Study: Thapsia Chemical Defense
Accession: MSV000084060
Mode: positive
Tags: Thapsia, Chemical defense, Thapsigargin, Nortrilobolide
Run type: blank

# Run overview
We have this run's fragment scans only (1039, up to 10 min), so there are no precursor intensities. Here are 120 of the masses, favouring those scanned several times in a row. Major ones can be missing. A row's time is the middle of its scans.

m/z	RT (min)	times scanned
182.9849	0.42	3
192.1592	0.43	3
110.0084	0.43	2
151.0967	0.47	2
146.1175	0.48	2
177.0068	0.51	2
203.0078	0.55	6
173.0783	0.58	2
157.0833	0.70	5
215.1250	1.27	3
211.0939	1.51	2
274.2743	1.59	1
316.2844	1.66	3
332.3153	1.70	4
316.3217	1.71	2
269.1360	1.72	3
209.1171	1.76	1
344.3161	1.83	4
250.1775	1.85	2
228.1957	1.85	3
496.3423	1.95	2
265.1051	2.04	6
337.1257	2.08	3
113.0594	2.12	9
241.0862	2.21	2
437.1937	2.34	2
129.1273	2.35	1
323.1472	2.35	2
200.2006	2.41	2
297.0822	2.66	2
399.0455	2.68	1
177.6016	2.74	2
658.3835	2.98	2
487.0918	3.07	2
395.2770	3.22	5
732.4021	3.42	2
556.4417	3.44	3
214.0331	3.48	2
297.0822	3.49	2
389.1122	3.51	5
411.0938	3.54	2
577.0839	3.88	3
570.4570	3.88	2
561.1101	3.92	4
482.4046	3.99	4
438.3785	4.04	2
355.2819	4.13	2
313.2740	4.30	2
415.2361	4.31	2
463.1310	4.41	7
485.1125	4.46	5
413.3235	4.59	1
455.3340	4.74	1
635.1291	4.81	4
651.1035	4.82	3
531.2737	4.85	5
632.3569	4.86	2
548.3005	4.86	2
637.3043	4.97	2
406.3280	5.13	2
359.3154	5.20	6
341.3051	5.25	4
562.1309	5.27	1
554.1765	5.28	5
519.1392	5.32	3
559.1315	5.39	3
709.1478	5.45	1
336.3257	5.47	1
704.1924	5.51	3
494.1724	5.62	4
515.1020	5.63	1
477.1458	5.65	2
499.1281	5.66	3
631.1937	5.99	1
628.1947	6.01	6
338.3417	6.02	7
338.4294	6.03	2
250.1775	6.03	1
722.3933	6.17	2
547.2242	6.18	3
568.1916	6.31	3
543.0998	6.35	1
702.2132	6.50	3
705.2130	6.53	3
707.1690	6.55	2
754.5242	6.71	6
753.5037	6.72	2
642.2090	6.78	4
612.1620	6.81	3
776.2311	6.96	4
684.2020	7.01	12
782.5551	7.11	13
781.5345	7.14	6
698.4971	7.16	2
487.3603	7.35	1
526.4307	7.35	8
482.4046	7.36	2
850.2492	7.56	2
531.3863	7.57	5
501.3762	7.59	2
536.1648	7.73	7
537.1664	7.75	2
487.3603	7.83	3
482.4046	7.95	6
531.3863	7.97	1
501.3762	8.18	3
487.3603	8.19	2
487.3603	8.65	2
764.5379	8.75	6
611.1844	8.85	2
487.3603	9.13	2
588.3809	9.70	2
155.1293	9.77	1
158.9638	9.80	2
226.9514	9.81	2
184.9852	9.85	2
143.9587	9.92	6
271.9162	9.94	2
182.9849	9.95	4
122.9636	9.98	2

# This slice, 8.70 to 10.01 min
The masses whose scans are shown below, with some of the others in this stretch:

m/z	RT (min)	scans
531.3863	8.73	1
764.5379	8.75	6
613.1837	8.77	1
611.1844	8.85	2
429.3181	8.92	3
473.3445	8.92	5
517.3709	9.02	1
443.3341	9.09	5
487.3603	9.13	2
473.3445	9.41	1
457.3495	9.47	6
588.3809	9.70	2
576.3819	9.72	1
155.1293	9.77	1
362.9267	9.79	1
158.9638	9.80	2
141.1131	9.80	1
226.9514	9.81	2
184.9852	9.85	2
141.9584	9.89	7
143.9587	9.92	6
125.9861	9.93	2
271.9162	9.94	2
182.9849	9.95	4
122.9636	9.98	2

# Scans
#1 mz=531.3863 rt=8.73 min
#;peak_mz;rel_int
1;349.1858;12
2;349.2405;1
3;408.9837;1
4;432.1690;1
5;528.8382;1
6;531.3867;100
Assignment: The ion is C27H56NaO8+. This ion alone may not settle the call.

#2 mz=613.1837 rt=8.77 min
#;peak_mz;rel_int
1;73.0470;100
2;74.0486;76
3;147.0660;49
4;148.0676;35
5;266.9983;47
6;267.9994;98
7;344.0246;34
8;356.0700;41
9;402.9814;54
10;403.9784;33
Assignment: Likely siloxane background ion. This scan alone may not settle the call.

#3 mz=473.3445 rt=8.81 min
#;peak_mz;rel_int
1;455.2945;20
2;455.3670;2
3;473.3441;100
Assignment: Tentative composition C24H50NaO7+. This scan alone may not settle the call.

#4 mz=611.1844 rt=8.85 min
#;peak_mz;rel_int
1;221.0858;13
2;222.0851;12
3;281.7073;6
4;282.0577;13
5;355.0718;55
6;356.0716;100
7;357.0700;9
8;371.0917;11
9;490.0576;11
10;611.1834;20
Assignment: Likely siloxane background ion. This scan alone may not settle the call.

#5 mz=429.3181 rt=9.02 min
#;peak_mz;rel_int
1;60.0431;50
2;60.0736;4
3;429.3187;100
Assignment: Tentative composition C22H46NaO6+. This scan alone may not settle the call.

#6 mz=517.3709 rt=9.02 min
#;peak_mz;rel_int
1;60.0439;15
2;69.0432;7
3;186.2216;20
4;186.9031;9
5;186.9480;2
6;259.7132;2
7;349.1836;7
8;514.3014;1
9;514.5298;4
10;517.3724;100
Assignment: Tentative composition C26H54NaO8+. This scan alone may not settle the call.

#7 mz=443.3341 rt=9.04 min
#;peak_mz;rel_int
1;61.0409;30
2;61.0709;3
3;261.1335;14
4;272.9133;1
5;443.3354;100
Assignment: The ion is C23H48NaO6+. This scan alone may not settle the call.

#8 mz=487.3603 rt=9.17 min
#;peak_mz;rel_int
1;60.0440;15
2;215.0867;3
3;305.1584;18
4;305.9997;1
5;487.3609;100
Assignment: [M+Na]+ of C25H52O7; a weak lead is CCCCCCCCCCCCCOCCOCCOCCOCCOCCOCCO or something close to it. This scan alone may not settle the call.

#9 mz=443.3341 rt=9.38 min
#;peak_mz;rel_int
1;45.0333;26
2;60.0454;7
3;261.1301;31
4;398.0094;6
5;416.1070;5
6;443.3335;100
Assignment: Tentative composition C23H48NaO6+. This scan alone may not settle the call.
Chance of each structure for C23H48O6 [M+Na]+: 19% 2-[2-[2-[2-(2-tridecoxyethoxy)ethoxy]ethoxy]ethoxy]ethanol, CCCCCCCCCCCCCOCCOCCOCCOCCOCCO; 4% CCCCCCCCC(CCCC)OCCOCCOCCOCCOCCO; 3% CCCCCCCC(CCCCC)OCCOCCOCCOCCOCCO; 3% CCCCCCCCCC(CCC)OCCOCCOCCOCCOCCO; 71% not listed

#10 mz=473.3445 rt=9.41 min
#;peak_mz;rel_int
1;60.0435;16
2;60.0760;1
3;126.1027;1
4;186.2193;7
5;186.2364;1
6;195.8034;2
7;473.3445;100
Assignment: Tentative composition C24H50NaO7+. This scan alone may not settle the call.

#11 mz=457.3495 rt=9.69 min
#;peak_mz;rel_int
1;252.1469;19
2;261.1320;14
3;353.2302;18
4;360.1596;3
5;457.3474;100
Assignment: Tentative composition C24H50NaO6+. This scan alone may not settle the call.

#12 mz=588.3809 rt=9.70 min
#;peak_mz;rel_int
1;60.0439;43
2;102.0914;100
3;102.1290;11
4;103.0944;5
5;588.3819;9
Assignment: By mass alone: 60.0439 C2H6NO+. Candidate ion formulas, none certain: C34H55NO5P+, score 0.11.

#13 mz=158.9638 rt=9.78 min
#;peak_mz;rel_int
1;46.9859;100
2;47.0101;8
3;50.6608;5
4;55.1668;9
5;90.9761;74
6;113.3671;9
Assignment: Likely salt cluster ion.

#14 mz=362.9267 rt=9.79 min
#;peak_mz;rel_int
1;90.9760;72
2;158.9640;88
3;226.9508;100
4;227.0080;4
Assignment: Likely salt cluster ion.

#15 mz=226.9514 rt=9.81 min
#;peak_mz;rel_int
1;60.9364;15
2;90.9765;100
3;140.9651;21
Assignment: Likely salt cluster ion. This scan alone may not settle the call.

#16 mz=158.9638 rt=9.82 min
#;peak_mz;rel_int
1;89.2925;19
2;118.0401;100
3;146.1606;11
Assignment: Likely salt cluster ion. This scan alone may not settle the call.

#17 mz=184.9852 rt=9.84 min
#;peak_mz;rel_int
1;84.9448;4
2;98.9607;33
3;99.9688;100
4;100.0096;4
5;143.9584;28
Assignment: Likely inorganic or metal-containing ion.

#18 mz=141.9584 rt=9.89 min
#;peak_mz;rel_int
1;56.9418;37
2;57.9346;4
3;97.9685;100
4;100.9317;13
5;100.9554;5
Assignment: Likely inorganic or metal-containing ion.

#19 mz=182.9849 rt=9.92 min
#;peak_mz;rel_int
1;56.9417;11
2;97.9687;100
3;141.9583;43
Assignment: Likely iron adduct ion: FeC5H7N2O2+.

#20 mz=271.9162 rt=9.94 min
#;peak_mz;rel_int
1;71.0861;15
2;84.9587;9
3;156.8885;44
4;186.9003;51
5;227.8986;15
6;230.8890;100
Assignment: Likely inorganic or metal-containing ion.

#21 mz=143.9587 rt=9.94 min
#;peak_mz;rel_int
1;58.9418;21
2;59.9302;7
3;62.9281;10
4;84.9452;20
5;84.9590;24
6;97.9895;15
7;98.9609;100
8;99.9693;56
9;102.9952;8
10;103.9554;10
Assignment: Likely inorganic or metal-containing ion.

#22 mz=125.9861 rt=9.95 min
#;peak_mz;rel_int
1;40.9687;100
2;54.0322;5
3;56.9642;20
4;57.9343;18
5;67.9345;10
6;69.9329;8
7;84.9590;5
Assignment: Likely inorganic or metal-containing ion.

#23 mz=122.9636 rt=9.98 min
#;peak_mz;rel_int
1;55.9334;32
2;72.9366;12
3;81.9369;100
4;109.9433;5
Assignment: Likely inorganic or metal-containing ion.

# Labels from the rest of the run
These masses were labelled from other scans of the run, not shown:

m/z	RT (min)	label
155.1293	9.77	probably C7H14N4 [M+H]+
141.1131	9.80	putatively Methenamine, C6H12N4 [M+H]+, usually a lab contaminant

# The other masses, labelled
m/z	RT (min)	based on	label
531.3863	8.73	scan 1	probably C27H56NaO8+
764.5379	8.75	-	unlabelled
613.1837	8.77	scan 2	probably a siloxane background ion
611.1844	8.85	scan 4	probably a siloxane background ion
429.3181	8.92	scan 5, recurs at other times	tentatively C22H46NaO6+ (perhaps background, or a peak's tail)
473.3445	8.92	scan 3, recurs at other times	tentatively C24H50NaO7+ (perhaps background, or a peak's tail)
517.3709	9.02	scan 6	tentatively C26H54NaO8+
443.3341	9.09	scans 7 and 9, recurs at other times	probably C23H48NaO6+ (perhaps background, or a peak's tail)
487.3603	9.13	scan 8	tentatively CCCCCCCCCCCCCOCCOCCOCCOCCOCCOCCO or an isomer, C25H52O7 [M+Na]+, usually a lab contaminant
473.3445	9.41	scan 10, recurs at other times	tentatively C24H50NaO7+ (perhaps background, or a peak's tail)
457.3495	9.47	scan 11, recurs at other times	tentatively C24H50NaO6+ (perhaps background, or a peak's tail)
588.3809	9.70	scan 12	unlabelled
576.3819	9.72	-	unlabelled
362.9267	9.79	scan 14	probably a salt cluster ion
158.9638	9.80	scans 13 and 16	probably a salt cluster ion
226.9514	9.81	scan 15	probably a salt cluster ion
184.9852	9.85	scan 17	probably an inorganic or metal-containing ion
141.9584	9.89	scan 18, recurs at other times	probably an inorganic or metal-containing ion (perhaps background, or a peak's tail)
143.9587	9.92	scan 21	probably an inorganic or metal-containing ion
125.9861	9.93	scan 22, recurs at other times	probably an inorganic or metal-containing ion (perhaps background, or a peak's tail)
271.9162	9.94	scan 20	probably an inorganic or metal-containing ion
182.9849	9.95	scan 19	probably an iron adduct ion
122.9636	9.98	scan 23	probably an inorganic or metal-containing ion